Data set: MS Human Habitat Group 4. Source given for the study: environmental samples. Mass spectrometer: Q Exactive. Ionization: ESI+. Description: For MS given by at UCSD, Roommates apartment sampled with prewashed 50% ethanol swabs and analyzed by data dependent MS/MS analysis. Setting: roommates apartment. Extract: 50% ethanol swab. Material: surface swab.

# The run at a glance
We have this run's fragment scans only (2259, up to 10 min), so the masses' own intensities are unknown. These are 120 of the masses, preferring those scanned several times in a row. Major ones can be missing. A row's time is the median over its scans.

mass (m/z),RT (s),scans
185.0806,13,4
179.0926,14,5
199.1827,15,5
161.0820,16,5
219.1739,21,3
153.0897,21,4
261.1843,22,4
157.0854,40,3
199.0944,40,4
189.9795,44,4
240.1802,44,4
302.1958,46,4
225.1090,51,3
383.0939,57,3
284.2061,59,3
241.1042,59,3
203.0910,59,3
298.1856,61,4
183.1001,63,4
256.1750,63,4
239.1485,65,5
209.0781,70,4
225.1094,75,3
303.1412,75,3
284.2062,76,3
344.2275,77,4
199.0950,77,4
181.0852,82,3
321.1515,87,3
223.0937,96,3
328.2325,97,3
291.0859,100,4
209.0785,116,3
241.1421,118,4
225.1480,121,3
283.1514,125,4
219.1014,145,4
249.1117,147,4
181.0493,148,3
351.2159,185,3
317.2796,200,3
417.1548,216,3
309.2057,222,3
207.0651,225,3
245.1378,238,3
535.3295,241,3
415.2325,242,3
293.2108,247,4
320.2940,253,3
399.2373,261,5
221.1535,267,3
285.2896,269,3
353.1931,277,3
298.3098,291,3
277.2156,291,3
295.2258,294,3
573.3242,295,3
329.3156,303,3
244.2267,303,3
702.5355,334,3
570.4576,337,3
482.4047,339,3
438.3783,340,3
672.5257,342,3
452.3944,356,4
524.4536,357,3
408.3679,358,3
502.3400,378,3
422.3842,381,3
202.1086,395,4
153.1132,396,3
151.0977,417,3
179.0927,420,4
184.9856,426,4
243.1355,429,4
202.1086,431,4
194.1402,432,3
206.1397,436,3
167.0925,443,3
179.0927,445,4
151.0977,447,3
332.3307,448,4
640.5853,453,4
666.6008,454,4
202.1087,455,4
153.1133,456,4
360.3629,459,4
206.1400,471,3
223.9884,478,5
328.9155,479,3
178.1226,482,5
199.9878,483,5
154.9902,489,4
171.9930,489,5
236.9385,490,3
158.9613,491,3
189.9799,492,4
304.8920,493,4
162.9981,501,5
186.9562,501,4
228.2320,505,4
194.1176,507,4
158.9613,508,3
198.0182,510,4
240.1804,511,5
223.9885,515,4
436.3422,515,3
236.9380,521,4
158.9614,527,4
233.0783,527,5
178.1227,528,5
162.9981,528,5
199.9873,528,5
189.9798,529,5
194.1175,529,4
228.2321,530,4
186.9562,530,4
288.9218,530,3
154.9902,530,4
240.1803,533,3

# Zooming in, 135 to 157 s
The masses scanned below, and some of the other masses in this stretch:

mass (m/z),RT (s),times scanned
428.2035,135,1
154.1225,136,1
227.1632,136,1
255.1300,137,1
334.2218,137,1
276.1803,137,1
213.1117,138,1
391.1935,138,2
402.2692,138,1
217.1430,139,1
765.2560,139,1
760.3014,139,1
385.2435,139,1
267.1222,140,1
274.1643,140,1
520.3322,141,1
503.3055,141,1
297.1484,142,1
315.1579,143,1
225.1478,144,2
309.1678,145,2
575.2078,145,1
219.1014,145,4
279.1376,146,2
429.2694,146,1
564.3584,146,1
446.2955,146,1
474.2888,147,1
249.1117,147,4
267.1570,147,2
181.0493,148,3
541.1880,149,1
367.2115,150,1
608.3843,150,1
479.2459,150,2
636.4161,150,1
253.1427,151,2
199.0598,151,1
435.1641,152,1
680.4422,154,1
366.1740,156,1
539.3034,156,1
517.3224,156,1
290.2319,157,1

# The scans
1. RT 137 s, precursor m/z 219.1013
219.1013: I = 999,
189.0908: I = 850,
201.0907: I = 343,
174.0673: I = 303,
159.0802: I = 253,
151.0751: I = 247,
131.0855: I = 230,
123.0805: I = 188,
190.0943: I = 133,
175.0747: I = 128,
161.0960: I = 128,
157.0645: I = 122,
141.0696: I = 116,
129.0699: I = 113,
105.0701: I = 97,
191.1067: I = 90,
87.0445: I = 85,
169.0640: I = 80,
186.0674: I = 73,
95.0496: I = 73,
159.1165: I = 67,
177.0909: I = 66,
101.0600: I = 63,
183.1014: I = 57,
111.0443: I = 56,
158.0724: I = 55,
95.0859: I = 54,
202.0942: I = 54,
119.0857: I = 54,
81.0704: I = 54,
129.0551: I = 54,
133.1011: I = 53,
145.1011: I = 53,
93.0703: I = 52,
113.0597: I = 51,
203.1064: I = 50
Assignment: The ion is C13H15O3+. Estimated probability 1.00.
Peak formulas, by exact mass: 219.1013 C13H15O3+ (precursor) | 201.0907 C13H13O2+ | 191.1067 C12H15O2+ | 189.0908 C12H13O2+ | 177.0909 C11H13O2+ | 175.0747 C11H11O2+ | 174.0673 C11H10O2+• | 161.0960 C11H13O+ | 159.0802 C11H11O+ | 157.0645 C11H9O+ | 151.0751 C9H11O2+ | 145.1011 C11H13+ | 141.0696 C11H9+ | 133.1011 C10H13+ | 131.0855 C10H11+ | 129.0699 C10H9+ | 129.0551 C6H9O3+ | 123.0805 C8H11O+ | 119.0857 C9H11+ | 113.0597 C6H9O2+ | 111.0443 C6H7O2+ | 105.0701 C8H9+ | 101.0600 C5H9O2+ | 95.0859 C7H11+ | 95.0496 C6H7O+ | 93.0703 C7H9+ | 87.0445 C4H7O2+ | 81.0704 C6H9+

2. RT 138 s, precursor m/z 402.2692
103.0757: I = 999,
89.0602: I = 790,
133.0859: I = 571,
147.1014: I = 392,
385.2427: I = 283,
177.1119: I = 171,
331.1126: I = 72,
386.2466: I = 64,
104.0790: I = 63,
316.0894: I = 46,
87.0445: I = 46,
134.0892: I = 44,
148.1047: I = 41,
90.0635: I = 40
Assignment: Likely COCCOCCOCCOCCOCCOCCOCCOCCO (C17H36O9, [M+NH4]+). Estimated probability 0.77. Likely class: Organooxygen compounds.
Peak formulas, by exact mass: 385.2427 C17H37O9+ | 177.1119 C8H17O4+ | 147.1014 C7H15O3+ from *CCOCCOCCOC | 133.0859 C6H13O3+ | 103.0757 C5H11O2+ from *CCOCCOC | 89.0602 C4H9O2+ | 87.0445 C4H7O2+
Ranked candidates for C17H36O9 [M+NH4]+: COCCOCCOCCOCCOCCOCCOCCOCCO: 0.77 | other: 0.23

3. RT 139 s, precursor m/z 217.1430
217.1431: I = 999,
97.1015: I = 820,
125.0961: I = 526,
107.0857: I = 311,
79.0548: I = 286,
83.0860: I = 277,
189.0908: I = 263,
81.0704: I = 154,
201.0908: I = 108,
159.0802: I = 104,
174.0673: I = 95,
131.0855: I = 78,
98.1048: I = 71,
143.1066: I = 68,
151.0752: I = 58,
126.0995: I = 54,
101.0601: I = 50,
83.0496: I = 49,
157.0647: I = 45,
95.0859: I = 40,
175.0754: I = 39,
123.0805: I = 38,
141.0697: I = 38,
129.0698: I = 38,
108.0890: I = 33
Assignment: C11H21O4+; most likely C11H20O4 as [M+H]+. No structure assigned. Estimated probability 0.81.
Peak formulas, by exact mass: 217.1431 C11H21O4+ (precursor) | 151.0752 C9H11O2+ | 143.1066 C8H15O2+ | 131.0855 C10H11+ | 129.0698 C10H9+ | 125.0961 C8H13O+ | 123.0805 C8H11O+ | 107.0857 C8H11+ | 101.0601 C5H9O2+ | 97.1015 C7H13+ | 95.0859 C7H11+ | 83.0860 C6H11+ | 83.0496 C5H7O+ | 81.0704 C6H9+ | 79.0548 C6H7+

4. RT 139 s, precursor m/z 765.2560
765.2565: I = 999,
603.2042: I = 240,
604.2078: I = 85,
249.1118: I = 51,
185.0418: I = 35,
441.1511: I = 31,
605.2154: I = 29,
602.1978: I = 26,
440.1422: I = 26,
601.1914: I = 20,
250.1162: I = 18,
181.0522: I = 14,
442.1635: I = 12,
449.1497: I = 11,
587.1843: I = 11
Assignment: [M+Na]+, C34H46O18, COc1cc(C2OCC3C(c4cc(OC)c(OC5OC(CO)C(O)C(O)C5O)c(OC)c4)OCC23)cc(OC)c1OC1OC(CO)C(O)C(O)C1O, Eleutheroside E [level 2] No standard was run, so an isomer is possible. (Lignans, neolignans and related compounds > Lignan glycosides).
Peak formulas, by exact mass: 765.2565 C34H46NaO18+ (precursor) | 603.2042 C28H36NaO13+ | 602.1978 C28H35NaO13+• | 601.1914 C28H34NaO13+ | 441.1511 C22H26NaO8+ | 185.0418 C6H10NaO5+

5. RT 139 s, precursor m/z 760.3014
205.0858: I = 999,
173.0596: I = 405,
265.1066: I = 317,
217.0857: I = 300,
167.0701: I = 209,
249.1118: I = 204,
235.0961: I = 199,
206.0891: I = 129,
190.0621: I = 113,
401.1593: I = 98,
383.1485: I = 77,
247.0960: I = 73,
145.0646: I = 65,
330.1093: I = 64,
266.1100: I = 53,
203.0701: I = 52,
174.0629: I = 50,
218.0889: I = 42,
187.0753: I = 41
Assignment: Appears at about the same time as scan 4, and the two masses fit one molecule, C34H46O18, as [M+Na]+ there and [M+NH4]+ here. Level 2: Eleutheroside E | C34H46O18 | [M+NH4]+ | COc1cc(C2OCC3C(c4cc(OC)c(OC5OC(CO)C(O)C(O)C5O)c(OC)c4)OCC23)cc(OC)c1OC1OC(CO)C(O)C(O)C1O Stereochemistry is not determined. Class: Lignans, neolignans and related compounds / Lignan glycosides.
Peak formulas, by exact mass: 401.1593 C22H25O7+ | 383.1485 C22H23O6+ | 265.1066 C14H17O5+ | 247.0960 C14H15O4+ | 235.0961 C13H15O4+ | 217.0857 C13H13O3+ | 205.0858 C12H13O3+ | 203.0701 C12H11O3+ | 190.0621 C11H10O3+• | 187.0753 C12H11O2+ | 173.0596 C11H9O2+ | 167.0701 C9H11O3+ | 145.0646 C10H9O+

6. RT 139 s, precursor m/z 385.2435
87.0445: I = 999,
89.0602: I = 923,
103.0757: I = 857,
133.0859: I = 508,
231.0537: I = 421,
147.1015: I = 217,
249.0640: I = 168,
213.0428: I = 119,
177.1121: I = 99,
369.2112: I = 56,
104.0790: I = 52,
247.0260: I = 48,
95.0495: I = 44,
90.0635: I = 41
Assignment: Elutes with scan 2, and the two masses fit one molecule, C17H36O9, as [M+NH4]+ there and [M+H]+ here. So this ion is probably C17H37O9+.
Peak formulas, by exact mass: 369.2112 C16H33O9+ | 177.1121 C8H17O4+ | 147.1015 C7H15O3+ | 133.0859 C6H13O3+ | 103.0757 C5H11O2+ | 95.0495 C6H7O+ | 89.0602 C4H9O2+ | 87.0445 C4H7O2+
Ranked candidates for C17H36O9 [M+H]+: COCCOCCOCCOCCOCCOCCOCCOCCO: 0.49 | other: 0.51

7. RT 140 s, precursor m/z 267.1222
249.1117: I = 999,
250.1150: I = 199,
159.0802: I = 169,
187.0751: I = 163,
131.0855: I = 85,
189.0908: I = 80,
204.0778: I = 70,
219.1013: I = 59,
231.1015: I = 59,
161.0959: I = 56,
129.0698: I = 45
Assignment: C14H19O5+; most likely C14H18O5 as [M+H]+. No structure assigned. Estimated probability 0.95.
Peak formulas, by exact mass: 249.1117 C14H17O4+ | 231.1015 C14H15O3+ | 219.1013 C13H15O3+ | 189.0908 C12H13O2+ | 187.0751 C12H11O2+ | 161.0959 C11H13O+ | 159.0802 C11H11O+ | 131.0855 C10H11+ | 129.0698 C10H9+

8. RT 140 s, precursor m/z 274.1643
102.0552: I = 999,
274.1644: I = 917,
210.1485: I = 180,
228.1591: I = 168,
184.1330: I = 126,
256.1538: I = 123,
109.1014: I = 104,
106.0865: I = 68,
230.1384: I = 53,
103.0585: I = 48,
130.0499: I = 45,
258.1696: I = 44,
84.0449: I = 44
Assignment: C13H24NO5+; most likely C13H23NO5 as [M+H]+. No structure assigned. Estimated probability 0.72. Likely class: Carboxylic acids and derivatives.
Peak formulas, by exact mass: 274.1644 C13H24NO5+ (precursor) | 256.1538 C13H22NO4+ | 230.1384 C11H20NO4+ | 228.1591 C12H22NO3+ | 210.1485 C12H20NO2+ | 184.1330 C10H18NO2+ | 130.0499 C5H8NO3+ | 109.1014 C8H13+ | 106.0865 C4H12NO2+ | 102.0552 C4H8NO2+ | 84.0449 C4H6NO+

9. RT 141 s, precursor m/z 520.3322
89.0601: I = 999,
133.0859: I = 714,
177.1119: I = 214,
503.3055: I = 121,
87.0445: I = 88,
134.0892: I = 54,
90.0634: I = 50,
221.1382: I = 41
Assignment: C22H46O12, seen as [M+NH4]+. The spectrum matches undecaethylene glycol, OCCOCCOCCOCCOCCOCCOCCOCCOCCOCCOCCO (MSI level 2). Belongs to Organic oxygen compounds / Organooxygen compounds.
Peak formulas, by exact mass: 503.3055 C22H47O12+ | 221.1382 C10H21O5+ from *CCOCCOCCOCCOCCO | 177.1119 C8H17O4+ from *CCOCCOCCOCCO | 133.0859 C6H13O3+ from *CCOCCOCCO | 89.0601 C4H9O2+ from *CCOCCO | 87.0445 C4H7O2+

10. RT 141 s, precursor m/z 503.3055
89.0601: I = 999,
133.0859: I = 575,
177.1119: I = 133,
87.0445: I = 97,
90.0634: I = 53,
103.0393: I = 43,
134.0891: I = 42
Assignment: Appears at about the same time as scan 9, and together they fit one molecule, C22H46O12, as [M+NH4]+ there and [M+H]+ here. [M+H]+ of undecaethylene glycol (C22H46O12); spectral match. OCCOCCOCCOCCOCCOCCOCCOCCOCCOCCOCCO. Class: Organic oxygen compounds > Organooxygen compounds.
Peak formulas, by exact mass: 177.1119 C8H17O4+ from *CCOCCOCCOCCO | 133.0859 C6H13O3+ from *CCOCCOCCO | 89.0601 C4H9O2+ from *CCOCCO | 87.0445 C4H7O2+

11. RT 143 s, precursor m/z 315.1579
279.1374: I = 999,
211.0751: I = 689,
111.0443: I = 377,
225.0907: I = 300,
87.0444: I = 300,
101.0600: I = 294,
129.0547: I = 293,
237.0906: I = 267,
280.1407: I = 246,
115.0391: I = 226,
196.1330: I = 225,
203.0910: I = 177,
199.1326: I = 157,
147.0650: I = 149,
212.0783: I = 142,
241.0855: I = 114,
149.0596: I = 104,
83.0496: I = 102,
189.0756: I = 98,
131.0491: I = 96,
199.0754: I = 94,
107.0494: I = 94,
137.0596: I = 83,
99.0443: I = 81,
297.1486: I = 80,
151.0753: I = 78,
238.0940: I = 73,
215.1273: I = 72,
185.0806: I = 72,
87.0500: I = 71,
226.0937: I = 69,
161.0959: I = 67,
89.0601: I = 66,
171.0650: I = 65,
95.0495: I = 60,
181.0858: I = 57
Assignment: Tentative composition C19H23O4+. Estimated probability 0.83.
Peak formulas, by exact mass: 297.1486 C19H21O3+ | 279.1374 C19H19O2+ | 241.0855 C15H13O3+ | 237.0906 C16H13O2+ | 225.0907 C15H13O2+ | 215.1273 C11H19O4+ | 211.0751 C14H11O2+ | 199.1326 C11H19O3+ | 199.0754 C13H11O2+ | 185.0806 C9H13O4+ | 181.0858 C10H13O3+ | 171.0650 C8H11O4+ | 161.0959 C11H13O+ | 151.0753 C9H11O2+ | 149.0596 C9H9O2+ | 147.0650 C6H11O4+ | 137.0596 C8H9O2+ | 131.0491 C9H7O+ | 129.0547 C6H9O3+ | 115.0391 C5H7O3+ | 111.0443 C6H7O2+ | 107.0494 C7H7O+ | 101.0600 C5H9O2+ | 99.0443 C5H7O2+ | 95.0495 C6H7O+ | 87.0444 C4H7O2+ | 83.0496 C5H7O+

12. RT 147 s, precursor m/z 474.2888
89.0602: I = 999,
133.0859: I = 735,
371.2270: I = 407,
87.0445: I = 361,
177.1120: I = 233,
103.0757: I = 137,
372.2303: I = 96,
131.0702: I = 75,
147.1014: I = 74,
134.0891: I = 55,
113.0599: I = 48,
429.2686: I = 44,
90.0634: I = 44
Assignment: C20H44NO11+; most likely C20H40O11 as [M+NH4]+. No structure assigned. Estimated probability 0.86.
Peak formulas, by exact mass: 429.2686 C19H41O10+ | 371.2270 C16H35O9+ | 177.1120 C8H17O4+ | 147.1014 C7H15O3+ | 133.0859 C6H13O3+ | 131.0702 C6H11O3+ | 113.0599 C6H9O2+ | 103.0757 C5H11O2+ | 89.0602 C4H9O2+ | 87.0445 C4H7O2+
Ranked candidates for C20H40O11 [M+NH4]+: O=C(O)CCCOCCOCCOCCOCCOCCOCCOCCOCCO (in silico): 0.07 | COC(=O)CCOCCOCCOCCOCCOCCOCCOCCOCCO: 0.06 | other: 0.87

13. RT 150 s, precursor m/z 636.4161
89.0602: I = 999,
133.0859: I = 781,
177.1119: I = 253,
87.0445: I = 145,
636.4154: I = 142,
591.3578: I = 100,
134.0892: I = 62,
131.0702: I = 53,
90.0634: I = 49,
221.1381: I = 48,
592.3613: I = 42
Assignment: C28H62NO14+; most likely C28H58O14 as [M+NH4]+. No structure assigned. Estimated probability 0.94. Likely class: Organooxygen compounds.
Peak formulas, by exact mass: 636.4154 C28H62NO14+ (precursor) | 591.3578 C26H55O14+ | 221.1381 C10H21O5+ | 177.1119 C8H17O4+ | 133.0859 C6H13O3+ | 131.0702 C6H11O3+ | 89.0602 C4H9O2+ | 87.0445 C4H7O2+
Ranked candidates for C28H58O14 [M+NH4]+: CCOCCOCCOCCOCCOCCOCCOCCOCCOCCOCCOCCOCCOCCO: 0.19 | OCCOCCOCCOCCOCCOCCOCCCCOCCOCCOCCOCCOCCOCCO (in silico): 0.13 | other: 0.68

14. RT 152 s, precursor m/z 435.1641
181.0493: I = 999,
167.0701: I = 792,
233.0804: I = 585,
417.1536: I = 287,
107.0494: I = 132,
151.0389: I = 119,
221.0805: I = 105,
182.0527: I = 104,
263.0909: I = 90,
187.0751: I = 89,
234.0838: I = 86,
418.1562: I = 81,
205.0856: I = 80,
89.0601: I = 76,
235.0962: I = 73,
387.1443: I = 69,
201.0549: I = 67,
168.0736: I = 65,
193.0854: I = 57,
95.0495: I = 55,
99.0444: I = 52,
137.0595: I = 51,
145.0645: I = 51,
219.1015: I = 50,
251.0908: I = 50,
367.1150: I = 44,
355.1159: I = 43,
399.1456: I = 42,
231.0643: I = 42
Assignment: C22H27O9+; most likely C22H26O9 as [M+H]+. No structure assigned. Estimated probability 0.98. Likely class: Furanoid lignans.
Peak formulas, by exact mass: 417.1536 C22H25O8+ | 399.1456 C22H23O7+ | 387.1443 C21H23O7+ | 263.0909 C14H15O5+ | 251.0908 C13H15O5+ | 235.0962 C13H15O4+ | 233.0804 C13H13O4+ | 221.0805 C12H13O4+ | 219.1015 C13H15O3+ | 205.0856 C12H13O3+ | 201.0549 C12H9O3+ | 193.0854 C11H13O3+ | 187.0751 C12H11O2+ | 181.0493 C9H9O4+ | 167.0701 C9H11O3+ | 151.0389 C8H7O3+ | 145.0645 C10H9O+ | 137.0595 C8H9O2+ | 107.0494 C7H7O+ | 99.0444 C5H7O2+ | 95.0495 C6H7O+ | 89.0601 C4H9O2+
Ranked candidates for C22H26O9 [M+H]+: Ciwujiatone, COc1cc(C(=O)C2COC(c3cc(OC)c(O)c(OC)c3)C2CO)cc(OC)c1O: 0.45 | COc1cc(C2OCC3C2COC3(O)c2cc(OC)c(O)c(OC)c2)cc(OC)c1O (in silico): 0.03 | other: 0.52

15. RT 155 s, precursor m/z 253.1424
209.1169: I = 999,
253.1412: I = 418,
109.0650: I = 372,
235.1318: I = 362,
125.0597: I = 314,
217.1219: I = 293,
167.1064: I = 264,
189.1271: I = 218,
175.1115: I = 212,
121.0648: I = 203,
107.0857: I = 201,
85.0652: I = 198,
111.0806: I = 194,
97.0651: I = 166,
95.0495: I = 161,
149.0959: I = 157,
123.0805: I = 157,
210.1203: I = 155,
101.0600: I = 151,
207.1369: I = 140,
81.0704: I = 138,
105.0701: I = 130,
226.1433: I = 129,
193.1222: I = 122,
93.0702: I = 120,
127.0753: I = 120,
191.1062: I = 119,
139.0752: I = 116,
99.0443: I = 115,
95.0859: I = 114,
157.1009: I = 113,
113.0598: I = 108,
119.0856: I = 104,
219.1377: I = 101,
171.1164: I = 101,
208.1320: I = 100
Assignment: Tentative composition C14H21O4+. Estimated probability 0.88.
Peak formulas, by exact mass: 253.1412 C14H21O4+ (precursor) | 217.1219 C14H17O2+ | 209.1169 C12H17O3+ | 193.1222 C12H17O2+ | 191.1062 C12H15O2+ | 189.1271 C13H17O+ | 175.1115 C12H15O+ | 171.1164 C13H15+ | 167.1064 C10H15O2+ | 157.1009 C12H13+ | 149.0959 C10H13O+ | 139.0752 C8H11O2+ | 127.0753 C7H11O2+ | 125.0597 C7H9O2+ | 123.0805 C8H11O+ | 121.0648 C8H9O+ | 119.0856 C9H11+ | 113.0598 C6H9O2+ | 111.0806 C7H11O+ | 109.0650 C7H9O+ | 107.0857 C8H11+ | 105.0701 C8H9+ | 101.0600 C5H9O2+ | 99.0443 C5H7O2+ | 97.0651 C6H9O+ | 95.0859 C7H11+ | 95.0495 C6H7O+ | 93.0702 C7H9+ | 85.0652 C5H9O+ | 81.0704 C6H9+

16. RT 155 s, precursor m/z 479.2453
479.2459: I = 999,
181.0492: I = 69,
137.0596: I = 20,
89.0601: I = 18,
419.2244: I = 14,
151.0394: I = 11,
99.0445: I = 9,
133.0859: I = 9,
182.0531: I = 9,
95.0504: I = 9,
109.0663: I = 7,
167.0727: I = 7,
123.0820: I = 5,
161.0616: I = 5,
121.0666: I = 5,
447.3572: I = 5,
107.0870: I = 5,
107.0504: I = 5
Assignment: Appears at about the same time as scan 12, and the two masses fit one molecule, C20H40O11, as [M+NH4]+ there and [M+Na]+ here. The ion is then C20H40NaO11+.
Peak formulas, by exact mass: 479.2459 C20H40NaO11+ (precursor) | 419.2244 C18H36NaO9+ | 181.0492 C9H9O4+ | 151.0394 C8H7O3+ | 137.0596 C8H9O2+ | 133.0859 C6H13O3+ | 99.0445 C5H7O2+ | 89.0601 C4H9O2+

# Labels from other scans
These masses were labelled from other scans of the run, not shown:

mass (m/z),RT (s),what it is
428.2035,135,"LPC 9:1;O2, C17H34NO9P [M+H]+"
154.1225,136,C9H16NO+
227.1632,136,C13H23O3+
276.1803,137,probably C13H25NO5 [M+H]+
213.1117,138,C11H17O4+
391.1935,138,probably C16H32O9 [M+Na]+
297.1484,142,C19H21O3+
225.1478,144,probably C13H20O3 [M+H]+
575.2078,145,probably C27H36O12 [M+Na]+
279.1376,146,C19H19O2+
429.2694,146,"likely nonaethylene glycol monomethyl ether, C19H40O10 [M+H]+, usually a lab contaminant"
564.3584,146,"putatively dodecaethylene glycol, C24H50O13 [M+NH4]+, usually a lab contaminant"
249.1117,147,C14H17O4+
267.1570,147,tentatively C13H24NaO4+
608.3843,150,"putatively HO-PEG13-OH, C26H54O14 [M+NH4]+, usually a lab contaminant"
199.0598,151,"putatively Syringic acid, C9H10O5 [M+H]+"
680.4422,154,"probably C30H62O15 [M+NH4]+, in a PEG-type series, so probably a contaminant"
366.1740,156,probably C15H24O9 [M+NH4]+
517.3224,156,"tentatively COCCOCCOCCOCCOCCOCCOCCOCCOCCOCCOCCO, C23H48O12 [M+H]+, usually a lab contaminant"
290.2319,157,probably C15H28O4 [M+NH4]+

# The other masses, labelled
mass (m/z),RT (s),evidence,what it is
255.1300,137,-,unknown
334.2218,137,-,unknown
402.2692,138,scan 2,"likely COCCOCCOCCOCCOCCOCCOCCOCCO, C17H36O9 [M+NH4]+, usually a lab contaminant"
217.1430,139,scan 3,probably C11H20O4 [M+H]+
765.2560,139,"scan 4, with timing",probably [M+Na]+ of the molecule that gives 760.3014 (putatively Eleutheroside E or an isomer)
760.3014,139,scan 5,"putatively Eleutheroside E or an isomer, C34H46O18 [M+NH4]+"
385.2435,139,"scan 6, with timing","probably [M+H]+ of the molecule that gives 402.2692 (likely COCCOCCOCCOCCOCCOCCOCCOCCO), usually a lab contaminant"
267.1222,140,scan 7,probably C14H18O5 [M+H]+
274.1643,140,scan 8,probably C13H23NO5 [M+H]+
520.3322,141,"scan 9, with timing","probably [M+NH4]+ of the molecule that gives 503.3055 (putatively undecaethylene glycol), usually a lab contaminant"
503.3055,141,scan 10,"putatively undecaethylene glycol, C22H46O12 [M+H]+, usually a lab contaminant"
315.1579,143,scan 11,tentatively C19H23O4+
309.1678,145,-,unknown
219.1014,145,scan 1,C13H15O3+
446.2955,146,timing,"probably [M+NH4]+ of the molecule that gives 429.2694 (likely nonaethylene glycol monomethyl ether), usually a lab contaminant"
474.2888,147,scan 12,probably C20H40O11 [M+NH4]+
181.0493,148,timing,probably [M+H-H2O]+ of the molecule that gives 199.0598 (putatively Syringic acid)
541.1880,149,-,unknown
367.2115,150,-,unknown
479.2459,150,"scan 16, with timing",probably [M+Na]+ of the molecule that gives 474.2888 (C20H40O11)
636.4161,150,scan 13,"probably C28H58O14 [M+NH4]+, in a PEG-type series, so probably a contaminant"
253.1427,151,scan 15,tentatively C14H21O4+
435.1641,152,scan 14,probably C22H26O9 [M+H]+
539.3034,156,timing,"probably [M+Na]+ of the molecule that gives 517.3224 (tentatively COCCOCCOCCOCCOCCOCCOCCOCCOCCOCCOCCO), usually a lab contaminant"

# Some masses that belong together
- At 138 s, 2 masses probably come from one molecule, likely COCCOCCOCCOCCOCCOCCOCCOCCO (C17H36O9), usually a lab contaminant: 402.2692 [M+NH4]+ and 385.2435 [M+H]+.
- At 139 s, 2 masses probably come from one molecule, putatively Eleutheroside E or an isomer (C34H46O18): 760.3014 [M+NH4]+ and 765.2560 [M+Na]+.
- At 141 s, 2 masses probably come from one molecule, putatively undecaethylene glycol (C22H46O12), usually a lab contaminant: 503.3055 [M+H]+ and 520.3322 [M+NH4]+.
- At 146 s, 2 masses probably come from one molecule, likely nonaethylene glycol monomethyl ether (C19H40O10), usually a lab contaminant: 429.2694 [M+H]+ and 446.2955 [M+NH4]+.
- At 147 s, 2 masses probably come from one molecule, C20H40O11: 474.2888 [M+NH4]+ and 479.2459 [M+Na]+.
- At 151 s, 2 masses probably come from one molecule, putatively Syringic acid (C9H10O5): 199.0598 [M+H]+ and 181.0493 [M+H-H2O]+.
- At 156 s, 2 masses probably come from one molecule, tentatively COCCOCCOCCOCCOCCOCCOCCOCCOCCOCCOCCO (C23H48O12), usually a lab contaminant: 517.3224 [M+H]+ and 539.3034 [M+Na]+.